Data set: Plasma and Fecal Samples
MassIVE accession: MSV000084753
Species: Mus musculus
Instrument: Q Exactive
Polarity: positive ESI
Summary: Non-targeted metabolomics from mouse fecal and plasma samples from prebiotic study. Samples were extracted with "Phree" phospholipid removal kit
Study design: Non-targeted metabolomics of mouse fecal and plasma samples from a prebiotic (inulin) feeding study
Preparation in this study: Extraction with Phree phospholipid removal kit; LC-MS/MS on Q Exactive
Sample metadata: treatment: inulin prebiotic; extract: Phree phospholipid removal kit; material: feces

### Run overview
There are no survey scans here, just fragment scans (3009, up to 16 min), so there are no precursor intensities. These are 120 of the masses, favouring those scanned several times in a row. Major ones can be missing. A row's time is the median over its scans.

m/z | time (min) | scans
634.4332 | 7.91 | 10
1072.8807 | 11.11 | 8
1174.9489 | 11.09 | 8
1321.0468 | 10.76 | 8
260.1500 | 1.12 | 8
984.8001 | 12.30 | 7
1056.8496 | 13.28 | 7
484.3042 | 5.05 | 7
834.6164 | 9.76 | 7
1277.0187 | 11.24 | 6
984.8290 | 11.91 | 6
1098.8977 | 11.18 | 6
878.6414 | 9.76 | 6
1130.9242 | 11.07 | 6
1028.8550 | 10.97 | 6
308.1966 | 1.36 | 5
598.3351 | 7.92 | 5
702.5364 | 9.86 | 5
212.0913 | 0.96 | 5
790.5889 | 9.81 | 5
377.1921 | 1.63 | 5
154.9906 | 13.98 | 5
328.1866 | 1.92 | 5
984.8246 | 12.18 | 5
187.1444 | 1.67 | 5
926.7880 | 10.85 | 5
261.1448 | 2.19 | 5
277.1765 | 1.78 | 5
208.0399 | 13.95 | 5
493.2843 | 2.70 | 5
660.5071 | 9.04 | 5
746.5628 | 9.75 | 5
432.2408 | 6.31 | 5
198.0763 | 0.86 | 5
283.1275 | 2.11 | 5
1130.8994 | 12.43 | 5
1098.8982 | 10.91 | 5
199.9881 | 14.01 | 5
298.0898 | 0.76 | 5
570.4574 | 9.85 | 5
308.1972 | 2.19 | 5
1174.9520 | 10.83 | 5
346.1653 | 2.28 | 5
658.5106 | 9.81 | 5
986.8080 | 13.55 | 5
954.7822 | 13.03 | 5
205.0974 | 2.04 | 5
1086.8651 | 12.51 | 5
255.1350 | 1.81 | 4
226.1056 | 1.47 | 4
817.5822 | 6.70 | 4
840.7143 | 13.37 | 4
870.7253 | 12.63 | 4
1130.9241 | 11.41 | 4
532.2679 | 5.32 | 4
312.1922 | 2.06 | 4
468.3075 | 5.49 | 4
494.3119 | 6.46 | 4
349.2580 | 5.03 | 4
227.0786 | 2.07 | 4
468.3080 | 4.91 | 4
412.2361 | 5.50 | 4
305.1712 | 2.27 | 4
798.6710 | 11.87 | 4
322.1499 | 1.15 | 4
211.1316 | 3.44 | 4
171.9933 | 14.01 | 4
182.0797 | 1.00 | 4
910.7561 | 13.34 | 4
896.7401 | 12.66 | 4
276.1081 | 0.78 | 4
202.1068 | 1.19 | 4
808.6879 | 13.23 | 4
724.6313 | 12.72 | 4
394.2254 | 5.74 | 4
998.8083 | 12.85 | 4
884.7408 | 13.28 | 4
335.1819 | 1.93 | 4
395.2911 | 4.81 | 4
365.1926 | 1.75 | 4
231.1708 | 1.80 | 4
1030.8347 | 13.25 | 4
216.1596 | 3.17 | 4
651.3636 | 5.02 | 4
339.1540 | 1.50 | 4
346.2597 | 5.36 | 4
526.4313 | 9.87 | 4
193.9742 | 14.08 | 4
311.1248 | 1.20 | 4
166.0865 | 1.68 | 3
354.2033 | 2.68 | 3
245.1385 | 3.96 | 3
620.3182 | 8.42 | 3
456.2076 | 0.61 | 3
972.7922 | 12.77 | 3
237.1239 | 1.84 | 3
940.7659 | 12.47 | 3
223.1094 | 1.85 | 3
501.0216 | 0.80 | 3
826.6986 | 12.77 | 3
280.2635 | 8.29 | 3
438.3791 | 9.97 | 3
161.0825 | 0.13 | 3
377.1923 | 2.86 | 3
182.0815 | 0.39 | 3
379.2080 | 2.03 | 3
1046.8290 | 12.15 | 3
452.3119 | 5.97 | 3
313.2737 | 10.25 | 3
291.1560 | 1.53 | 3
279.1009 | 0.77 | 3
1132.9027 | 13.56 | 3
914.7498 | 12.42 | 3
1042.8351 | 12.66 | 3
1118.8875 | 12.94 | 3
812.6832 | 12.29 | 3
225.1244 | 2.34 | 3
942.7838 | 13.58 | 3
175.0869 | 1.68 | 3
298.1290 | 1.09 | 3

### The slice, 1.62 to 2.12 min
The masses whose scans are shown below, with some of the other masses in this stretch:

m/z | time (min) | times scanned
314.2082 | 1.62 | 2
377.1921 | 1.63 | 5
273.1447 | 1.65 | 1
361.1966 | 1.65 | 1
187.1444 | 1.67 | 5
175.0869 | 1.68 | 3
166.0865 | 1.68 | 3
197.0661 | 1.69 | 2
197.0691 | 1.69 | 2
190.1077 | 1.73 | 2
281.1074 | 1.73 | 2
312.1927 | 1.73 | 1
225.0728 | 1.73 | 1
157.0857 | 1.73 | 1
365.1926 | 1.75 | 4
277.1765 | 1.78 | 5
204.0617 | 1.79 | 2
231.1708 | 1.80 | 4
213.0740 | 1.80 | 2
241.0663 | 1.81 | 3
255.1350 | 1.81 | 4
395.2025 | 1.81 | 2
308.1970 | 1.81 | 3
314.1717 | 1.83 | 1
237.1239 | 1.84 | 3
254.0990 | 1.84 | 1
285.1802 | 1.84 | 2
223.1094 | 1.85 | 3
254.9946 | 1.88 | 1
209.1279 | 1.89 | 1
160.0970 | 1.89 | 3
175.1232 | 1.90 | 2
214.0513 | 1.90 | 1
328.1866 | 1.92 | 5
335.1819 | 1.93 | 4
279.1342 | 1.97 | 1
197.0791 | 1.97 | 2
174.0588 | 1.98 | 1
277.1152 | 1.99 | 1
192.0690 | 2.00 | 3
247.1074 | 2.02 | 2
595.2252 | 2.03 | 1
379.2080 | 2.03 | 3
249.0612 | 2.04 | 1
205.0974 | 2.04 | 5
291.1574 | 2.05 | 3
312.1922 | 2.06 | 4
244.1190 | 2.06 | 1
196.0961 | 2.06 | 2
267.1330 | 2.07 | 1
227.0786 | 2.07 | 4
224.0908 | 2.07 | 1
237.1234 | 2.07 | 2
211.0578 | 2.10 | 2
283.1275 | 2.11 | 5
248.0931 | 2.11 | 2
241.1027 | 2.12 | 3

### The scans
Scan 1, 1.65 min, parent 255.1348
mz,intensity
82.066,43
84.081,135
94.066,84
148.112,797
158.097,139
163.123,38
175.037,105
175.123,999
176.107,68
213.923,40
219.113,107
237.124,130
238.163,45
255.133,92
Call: [M+H]+ of C12H18N2O4; best candidate, uncertain: pyrraline, NC(CCCCn1c(C=O)ccc1CO)C(=O)O. Likely class: Carboxylic acids and derivatives.
Chance of each structure for C12H18N2O4 [M+H]+:
- 69% pyrraline, NC(CCCCn1c(C=O)ccc1CO)C(=O)O
- 4% NC(CCCCc1cc(CO)[nH]c1C=O)C(=O)O
- 27% not listed
Peaks:
- 82.066: C5H8N+
- 84.081: C5H10N+
- 94.066: C6H8N+
- 148.112: C10H14N+
- 158.097: C11H12N+
- 175.123: C11H15N2+ (CH4O4 lost)
- 176.107: C11H14NO+ (CH5NO3 lost)
- 219.113: C12H15N2O2+ (2 H2O lost)
- 237.124: C12H17N2O3+ (H2O lost)
- 255.133: C12H19N2O4+ precursor

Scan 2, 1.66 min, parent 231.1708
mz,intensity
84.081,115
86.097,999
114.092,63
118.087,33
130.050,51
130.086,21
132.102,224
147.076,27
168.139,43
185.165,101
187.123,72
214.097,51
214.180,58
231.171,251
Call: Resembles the [M+H]+ spectrum of 3-hydroxypentanoyl leucine (CCC(O)CC(=O)NC(CC(C)C)C(=O)O, m/z 232.1543); the precursor differs by +HN -O. So [M+H]+ of C11H22N2O3. The formula is firmer than the structure.
Peaks:
- 86.097: C5H12N+
- 130.086: C6H12NO2+
- 132.102: C6H14NO2+ (C5H9NO lost)
- 168.139: C10H18NO+ (CH5NO2 lost)
- 185.165: C10H21N2O+ (CH2O2 lost)
- 231.171: C11H23N2O3+ precursor

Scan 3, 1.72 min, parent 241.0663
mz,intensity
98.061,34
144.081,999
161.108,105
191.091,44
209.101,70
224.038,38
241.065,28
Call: Fragments with one fitting formula: 161.108 C10H13N2+, 144.081 C10H10N+.

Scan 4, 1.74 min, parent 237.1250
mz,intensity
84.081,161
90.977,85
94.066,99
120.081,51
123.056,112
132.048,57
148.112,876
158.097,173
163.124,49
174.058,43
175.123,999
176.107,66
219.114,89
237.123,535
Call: Elutes with scan 1, and together they fit one molecule, C12H18N2O4, as [M+H]+ there and [M+H-H2O]+ here. The ion is then C12H17N2O3+.
Chance of each structure for C12H18N2O4 [M+H-H2O]+:
- 25% pyrraline, NC(CCCCn1c(C=O)ccc1CO)C(=O)O
- 75% not listed
Peaks:
- 84.081: C5H10N+
- 94.066: C6H8N+
- 120.081: C8H10N+
- 123.056: C6H7N2O+
- 148.112: C10H14N+ (C2H3NO3 lost)
- 158.097: C11H12N+ (CH5NO3 lost)
- 163.124: C10H15N2+ (C2H2O3 lost)
- 175.123: C11H15N2+ (CH2O3 lost)
- 176.107: C11H14NO+ (CH3NO2 lost)
- 237.123: C12H17N2O3+ precursor

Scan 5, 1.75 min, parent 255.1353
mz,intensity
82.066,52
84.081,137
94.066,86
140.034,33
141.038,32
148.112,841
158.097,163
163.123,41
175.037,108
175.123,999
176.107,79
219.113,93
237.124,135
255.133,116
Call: [M+H]+ of C12H18N2O4; best candidate, uncertain: pyrraline, NC(CCCCn1c(C=O)ccc1CO)C(=O)O. Likely class: Carboxylic acids and derivatives.
Chance of each structure for C12H18N2O4 [M+H]+:
- 70% pyrraline, NC(CCCCn1c(C=O)ccc1CO)C(=O)O
- 4% NC(CCCCc1cc(CO)[nH]c1C=O)C(=O)O
- 26% not listed
Peaks:
- 82.066: C5H8N+
- 84.081: C5H10N+
- 94.066: C6H8N+
- 148.112: C10H14N+
- 158.097: C11H12N+
- 163.123: C10H15N2+ (C2H4O4 lost)
- 175.123: C11H15N2+ (CH4O4 lost)
- 176.107: C11H14NO+ (CH5NO3 lost)
- 219.113: C12H15N2O2+ (2 H2O lost)
- 237.124: C12H17N2O3+ (H2O lost)
- 255.133: C12H19N2O4+ precursor

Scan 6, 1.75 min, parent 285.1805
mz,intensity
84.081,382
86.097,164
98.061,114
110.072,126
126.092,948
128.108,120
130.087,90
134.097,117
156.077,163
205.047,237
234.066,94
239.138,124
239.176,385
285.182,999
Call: Ion C14H25N2O4+, likely [M+H]+ of C14H24N2O4; structure open. Likely class: Carboxylic acids and derivatives. This scan alone may not settle the call.
Peaks:
- 84.081: C5H10N+
- 86.097: C5H12N+
- 98.061: C5H8NO+
- 126.092: C7H12NO+
- 128.108: C7H14NO+
- 130.087: C6H12NO2+
- 134.097: C9H12N+
- 239.176: C13H23N2O2+ (CH2O2 lost)
- 285.182: C14H25N2O4+ precursor

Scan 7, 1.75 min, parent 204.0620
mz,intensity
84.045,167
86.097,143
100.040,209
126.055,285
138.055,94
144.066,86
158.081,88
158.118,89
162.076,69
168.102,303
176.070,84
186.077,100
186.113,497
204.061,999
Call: Fragments with one fitting formula: 138.055 C7H8NO2+, 126.055 C6H8NO2+, 100.040 C4H6NO2+, 84.045 C4H6NO+. Often a marker: 84.045 (glutamate or glutamine fragment); isomers are possible.

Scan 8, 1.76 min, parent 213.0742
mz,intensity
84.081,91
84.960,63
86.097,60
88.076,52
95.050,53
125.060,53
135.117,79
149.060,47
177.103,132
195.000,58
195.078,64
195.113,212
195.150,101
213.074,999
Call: Fragments with one fitting formula: 125.060 C7H9O2+.

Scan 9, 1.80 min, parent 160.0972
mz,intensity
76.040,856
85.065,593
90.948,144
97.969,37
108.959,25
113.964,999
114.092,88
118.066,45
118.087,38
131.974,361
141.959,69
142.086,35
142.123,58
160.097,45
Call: Ion C7H14NO3+, likely [M+H]+ of C7H13NO3; structure open. Some main peaks are unassigned, so the spectrum may be mixed.

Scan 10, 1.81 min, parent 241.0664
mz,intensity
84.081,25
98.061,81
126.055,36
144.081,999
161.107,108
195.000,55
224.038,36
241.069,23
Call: Fragments with one fitting formula: 98.061 C5H8NO+.

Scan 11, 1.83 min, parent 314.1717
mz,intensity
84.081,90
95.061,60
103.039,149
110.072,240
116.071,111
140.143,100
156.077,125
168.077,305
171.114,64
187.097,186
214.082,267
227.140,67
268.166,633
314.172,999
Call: Neutral losses: CH2O2 to 268.166. Fragments with one fitting formula: 168.077 C7H10N3O2+, 156.077 C6H10N3O2+, 140.143 C9H18N+, 116.071 C5H10NO2+, 103.039 C4H7O3+, 95.061 C5H7N2+, 84.081 C5H10N+.

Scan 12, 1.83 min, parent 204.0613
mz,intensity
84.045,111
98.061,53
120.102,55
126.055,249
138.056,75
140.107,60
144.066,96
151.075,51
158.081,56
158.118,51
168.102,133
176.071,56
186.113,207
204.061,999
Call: Fragments with one fitting formula: 138.056 C7H8NO2+, 126.055 C6H8NO2+.

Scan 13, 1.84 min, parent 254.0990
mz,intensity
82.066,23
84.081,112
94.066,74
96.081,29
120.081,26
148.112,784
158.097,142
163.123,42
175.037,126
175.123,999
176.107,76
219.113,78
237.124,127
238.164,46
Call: Fragments with one fitting formula: 94.066 C6H8N+, 84.081 C5H10N+.

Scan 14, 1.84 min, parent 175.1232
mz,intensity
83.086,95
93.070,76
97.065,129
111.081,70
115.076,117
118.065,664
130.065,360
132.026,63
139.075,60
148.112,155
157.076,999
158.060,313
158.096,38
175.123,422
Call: Ion formula probably C11H15N2+. May be an in-source fragment.

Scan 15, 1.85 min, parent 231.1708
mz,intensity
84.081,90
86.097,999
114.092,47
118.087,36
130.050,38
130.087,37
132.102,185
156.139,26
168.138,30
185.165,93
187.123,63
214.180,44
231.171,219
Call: [M+H]+ of C11H22N2O3; a weak lead is H-Ile-Val-OH, CCC(C)C(N)C(=O)NC(C(=O)O)C(C)C or something close to it. Likely class: Carboxylic acids and derivatives.
Chance of each structure for C11H22N2O3 [M+H]+:
- 49% H-Ile-Val-OH, CCC(C)C(N)C(=O)NC(C(=O)O)C(C)C
- 6% Leucylvaline, CC(C)CC(N)C(=O)NC(C(=O)O)C(C)C
- 45% not listed
Peaks:
- 84.081: C5H10N+
- 86.097: C5H12N+
- 114.092: C6H12NO+
- 132.102: C6H14NO2+ (C5H9NO lost)
- 185.165: C10H21N2O+ (CH2O2 lost)
- 231.171: C11H23N2O3+ precursor

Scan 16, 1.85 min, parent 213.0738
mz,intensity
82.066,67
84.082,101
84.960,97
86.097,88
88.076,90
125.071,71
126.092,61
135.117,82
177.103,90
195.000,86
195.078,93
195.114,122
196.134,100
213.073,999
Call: Fragments with one fitting formula: 82.066 C5H8N+.

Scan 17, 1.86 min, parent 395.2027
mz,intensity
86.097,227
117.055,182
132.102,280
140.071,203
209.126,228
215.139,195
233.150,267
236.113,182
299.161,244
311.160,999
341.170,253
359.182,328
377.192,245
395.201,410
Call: Ion C16H31N2O9+, likely [M+H]+ of C16H30N2O9; structure open. Likely class: Carboxylic acids and derivatives.
Peaks:
- 86.097: C5H12N+
- 117.055: C5H9O3+
- 132.102: C6H14NO2+
- 140.071: C7H10NO2+
- 215.139: C10H19N2O3+
- 233.150: C10H21N2O4+
- 236.113: C9H18NO6+
- 299.161: C14H23N2O5+
- 311.160: C15H23N2O5+
- 341.170: C16H25N2O6+ (3 H2O lost)
- 359.182: C16H27N2O7+ (2 H2O lost)
- 377.192: C16H29N2O8+ (H2O lost)
- 395.201: C16H31N2O9+ precursor

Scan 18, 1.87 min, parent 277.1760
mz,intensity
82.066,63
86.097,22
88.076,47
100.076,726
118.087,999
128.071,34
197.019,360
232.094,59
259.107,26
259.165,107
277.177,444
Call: Ion C12H25N2O5+, likely [M+H]+ of C12H24N2O5; structure open. Likely class: Carboxylic acids and derivatives.
Peaks:
- 82.066: C5H8N+
- 88.076: C4H10NO+
- 100.076: C5H10NO+
- 118.087: C5H12NO2+
- 259.165: C12H23N2O4+ (H2O lost)
- 277.177: C12H25N2O5+ precursor

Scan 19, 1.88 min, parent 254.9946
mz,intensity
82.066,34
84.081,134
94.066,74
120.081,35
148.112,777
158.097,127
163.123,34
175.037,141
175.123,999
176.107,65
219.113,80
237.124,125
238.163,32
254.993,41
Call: Unassigned.

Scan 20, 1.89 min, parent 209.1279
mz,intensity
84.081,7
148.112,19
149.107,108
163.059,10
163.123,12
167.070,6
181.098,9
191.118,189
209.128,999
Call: The ion is C11H17N2O2+.
Peaks:
- 148.112: C10H14N+ (CH3NO2 lost)
- 149.107: C9H13N2+ (C2H4O2 lost)
- 163.123: C10H15N2+ (CH2O2 lost)
- 181.098: C9H13N2O2+ (C2H4 lost)
- 191.118: C11H15N2O+ (H2O lost)
- 209.128: C11H17N2O2+ precursor

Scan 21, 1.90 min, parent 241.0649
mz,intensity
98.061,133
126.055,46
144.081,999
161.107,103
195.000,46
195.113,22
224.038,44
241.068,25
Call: [M+H]+ of C10H12N2O3S, probably 2-(1H-indol-3-yl)ethylsulfamic acid, O=S(=O)(O)NCCc1c[nH]c2ccccc12.
Chance of each structure for C10H12N2O3S [M+H]+:
- 74% 2-(1H-indol-3-yl)ethylsulfamic acid, O=S(=O)(O)NCCc1c[nH]c2ccccc12
- 26% not listed
Peaks:
- 98.061: C5H8NO+
- 126.055: C6H8NO2+
- 144.081: C10H10N+ (H3NO3S lost)
- 161.107: C10H13N2+ (SO3 lost)
- 224.038: C10H10NO3S+ (NH3 lost)

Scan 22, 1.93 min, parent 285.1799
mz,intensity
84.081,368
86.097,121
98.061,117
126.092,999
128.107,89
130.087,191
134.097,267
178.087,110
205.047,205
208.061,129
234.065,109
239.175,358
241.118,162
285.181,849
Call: Ion formula probably C14H25N2O4+. Another ion of the same compound would help confirm this.
Peaks:
- 84.081: C5H10N+
- 86.097: C5H12N+
- 98.061: C5H8NO+
- 126.092: C7H12NO+
- 128.107: C7H14NO+
- 130.087: C6H12NO2+
- 134.097: C9H12N+
- 239.175: C13H23N2O2+ (CH2O2 lost)
- 241.118: C11H17N2O4+ (C3H8 lost)
- 285.181: C14H25N2O4+ precursor

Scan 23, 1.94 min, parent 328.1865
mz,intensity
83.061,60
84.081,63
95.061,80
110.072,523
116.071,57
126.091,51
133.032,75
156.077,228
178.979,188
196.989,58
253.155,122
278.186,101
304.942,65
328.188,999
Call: Ion formula probably C15H26N3O5+. Likely class: Carboxylic acids and derivatives.
Peaks:
- 83.061: C4H7N2+
- 84.081: C5H10N+
- 95.061: C5H7N2+
- 110.072: C5H8N3+
- 116.071: C5H10NO2+
- 126.091: C7H12NO+
- 156.077: C6H10N3O2+
- 253.155: C13H21N2O3+ (C2H5NO2 lost)
- 328.188: C15H26N3O5+ precursor

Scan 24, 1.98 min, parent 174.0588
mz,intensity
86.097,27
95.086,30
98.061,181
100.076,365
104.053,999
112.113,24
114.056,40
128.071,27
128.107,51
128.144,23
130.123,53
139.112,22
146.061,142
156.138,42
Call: [M+H-H2O]+ of C7H13NO3S; best candidate, uncertain: N-acetyl-dl-methionine, CSCCC(NC(C)=O)C(=O)O. Likely class: Carboxylic acids and derivatives.
Chance of each structure for C7H13NO3S [M+H-H2O]+:
- 57% N-acetyl-dl-methionine, CSCCC(NC(C)=O)C(=O)O
- 43% not listed
Peaks:
- 98.061: C5H8NO+ (C2H4OS lost)
- 100.076: C5H10NO+ (C2H2OS lost)
- 104.053: C4H10NS+ (C3H2O2 lost)

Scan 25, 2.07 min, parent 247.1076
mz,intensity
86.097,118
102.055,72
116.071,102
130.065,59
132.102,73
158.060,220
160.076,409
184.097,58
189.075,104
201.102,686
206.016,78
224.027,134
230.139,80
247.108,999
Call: Ion C13H15N2O3+, likely [M+H]+ of C13H14N2O3; structure open.
Chance of each structure for C13H14N2O3 [M+H]+:
- 6% CC(=O)C(=O)NCCc1c[nH]c2ccc(O)cc12 (in silico)
- 3% CC(=O)N(C=O)CCc1c[nH]c2ccc(O)cc12 (in silico)
- 3% N-Acetyltryptophan, CC(=O)NC(Cc1c[nH]c2ccccc12)C(=O)O
- 88% not listed
Peaks:
- 102.055: C4H8NO2+
- 116.071: C5H10NO2+
- 130.065: C9H8N+
- 158.060: C10H8NO+ (C3H7NO2 lost)
- 160.076: C10H10NO+ (C3H5NO2 lost)
- 201.102: C12H13N2O+ (CH2O2 lost)
- 247.108: C13H15N2O3+ precursor

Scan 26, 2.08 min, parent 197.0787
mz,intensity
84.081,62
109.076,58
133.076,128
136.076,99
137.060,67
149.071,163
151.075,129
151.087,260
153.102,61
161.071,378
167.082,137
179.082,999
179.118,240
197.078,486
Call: Ion formula probably C8H14NaO4+. This spectrum alone may not be enough to confirm it. Some main peaks are unassigned, so the spectrum may be mixed.

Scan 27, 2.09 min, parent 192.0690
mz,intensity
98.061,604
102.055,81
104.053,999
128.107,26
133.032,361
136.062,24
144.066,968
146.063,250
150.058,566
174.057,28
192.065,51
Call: Elutes with scan 24, and the two masses fit one molecule, C7H13NO3S, as [M+H-H2O]+ there and [M+H]+ here. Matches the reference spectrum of N-acetyl-dl-methionine. Formula C7H13NO3S, ion [M+H]+, structure CSCCC(NC(C)=O)C(=O)O. Ambiguous: CCCC(=O)NC(CS)C(=O)O fits too. Compound class: Organic acids and derivatives / Carboxylic acids and derivatives.
Peaks:
- 98.061: C5H8NO+ (C2H6O2S lost)
- 102.055: C4H8NO2+ (C3H6OS lost)
- 104.053: C4H10NS+ (C3H4O3 lost)
- 133.032: C5H9O2S+ (C2H5NO lost)
- 144.066: C6H10NO3+ (CH4S lost)
- 146.063: C6H12NOS+ (CH2O2 lost)
- 150.058: C5H12NO2S+ (C2H2O lost)

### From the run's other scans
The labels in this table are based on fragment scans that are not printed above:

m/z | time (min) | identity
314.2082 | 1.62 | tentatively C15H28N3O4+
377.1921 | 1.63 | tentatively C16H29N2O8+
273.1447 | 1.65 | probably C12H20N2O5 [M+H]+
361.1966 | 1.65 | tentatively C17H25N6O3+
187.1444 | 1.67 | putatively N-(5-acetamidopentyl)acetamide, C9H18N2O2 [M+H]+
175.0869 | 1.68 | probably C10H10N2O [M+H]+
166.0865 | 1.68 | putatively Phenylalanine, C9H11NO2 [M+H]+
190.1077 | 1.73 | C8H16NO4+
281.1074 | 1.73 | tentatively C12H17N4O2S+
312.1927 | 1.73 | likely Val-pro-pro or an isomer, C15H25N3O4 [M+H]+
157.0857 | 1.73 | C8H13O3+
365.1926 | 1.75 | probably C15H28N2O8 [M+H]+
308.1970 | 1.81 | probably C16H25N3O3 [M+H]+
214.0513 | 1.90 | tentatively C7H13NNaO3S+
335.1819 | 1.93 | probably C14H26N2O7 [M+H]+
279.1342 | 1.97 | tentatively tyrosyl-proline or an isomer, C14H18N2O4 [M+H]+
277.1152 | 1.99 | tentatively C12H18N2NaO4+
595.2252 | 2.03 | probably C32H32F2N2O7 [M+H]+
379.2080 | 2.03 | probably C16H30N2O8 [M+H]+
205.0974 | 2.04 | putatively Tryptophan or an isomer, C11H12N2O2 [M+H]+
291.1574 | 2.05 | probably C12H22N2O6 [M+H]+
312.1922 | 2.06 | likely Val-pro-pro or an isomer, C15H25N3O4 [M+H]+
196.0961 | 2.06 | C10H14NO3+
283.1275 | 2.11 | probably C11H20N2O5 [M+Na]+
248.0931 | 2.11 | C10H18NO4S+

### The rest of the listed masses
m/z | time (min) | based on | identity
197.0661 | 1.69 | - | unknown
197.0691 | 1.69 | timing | probably [M+Na]+ of the molecule that gives 175.0869 (C10H10N2O)
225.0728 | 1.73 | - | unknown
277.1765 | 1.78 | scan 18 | probably C12H24N2O5 [M+H]+
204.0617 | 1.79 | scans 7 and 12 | unknown
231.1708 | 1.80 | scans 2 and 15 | tentatively H-Ile-Val-OH or an isomer, C11H22N2O3 [M+H]+
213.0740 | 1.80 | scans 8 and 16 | unknown
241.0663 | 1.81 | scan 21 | likely 2-(1H-indol-3-yl)ethylsulfamic acid, C10H12N2O3S [M+H]+
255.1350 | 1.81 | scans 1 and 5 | tentatively pyrraline, C12H18N2O4 [M+H]+
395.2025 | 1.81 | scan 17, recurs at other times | probably C16H30N2O9 [M+H]+ (perhaps background, or a peak's tail)
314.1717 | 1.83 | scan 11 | unknown
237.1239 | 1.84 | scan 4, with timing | probably [M+H-H2O]+ of the molecule that gives 255.1350 (tentatively pyrraline)
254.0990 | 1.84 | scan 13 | unknown
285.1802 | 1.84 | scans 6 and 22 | probably C14H24N2O4 [M+H]+
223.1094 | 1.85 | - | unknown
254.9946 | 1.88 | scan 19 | unknown
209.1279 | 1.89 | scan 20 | C11H17N2O2+
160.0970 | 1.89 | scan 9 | probably C7H13NO3 [M+H]+ (the spectrum may be mixed)
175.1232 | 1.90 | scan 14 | tentatively C11H15N2+
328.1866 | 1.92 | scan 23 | tentatively C15H26N3O5+
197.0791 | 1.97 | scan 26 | tentatively C8H14NaO4+ (the spectrum may be mixed)
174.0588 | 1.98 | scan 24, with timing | probably [M+H-H2O]+ of the molecule that gives 192.0690 (putatively N-acetyl-dl-methionine or an isomer)
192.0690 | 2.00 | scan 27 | putatively N-acetyl-dl-methionine or an isomer, C7H13NO3S [M+H]+
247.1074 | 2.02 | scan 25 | probably C13H14N2O3 [M+H]+
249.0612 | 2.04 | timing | probably [M+2Na-H]+ of the molecule that gives 205.0974 (putatively Tryptophan or an isomer)
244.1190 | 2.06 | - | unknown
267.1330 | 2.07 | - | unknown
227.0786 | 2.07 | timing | probably [M+Na]+ of the molecule that gives 205.0974 (putatively Tryptophan or an isomer)
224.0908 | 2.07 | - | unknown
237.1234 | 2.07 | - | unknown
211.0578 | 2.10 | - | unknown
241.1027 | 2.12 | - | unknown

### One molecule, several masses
- At 1.68 min, 2 masses probably come from one molecule, C10H10N2O: 175.0869 [M+H]+ and 197.0691 [M+Na]+.
- At 1.81 min, 2 masses probably come from one molecule, tentatively pyrraline (C12H18N2O4): 255.1350 [M+H]+ and 237.1239 [M+H-H2O]+.
- At 2.00 min, 2 masses probably come from one molecule, putatively N-acetyl-dl-methionine or an isomer (C7H13NO3S): 192.0690 [M+H]+ and 174.0588 [M+H-H2O]+.
- At 2.04 min, 3 masses probably come from one molecule, putatively Tryptophan or an isomer (C11H12N2O2): 205.0974 [M+H]+, 227.0786 [M+Na]+ and 249.0612 [M+2Na-H]+.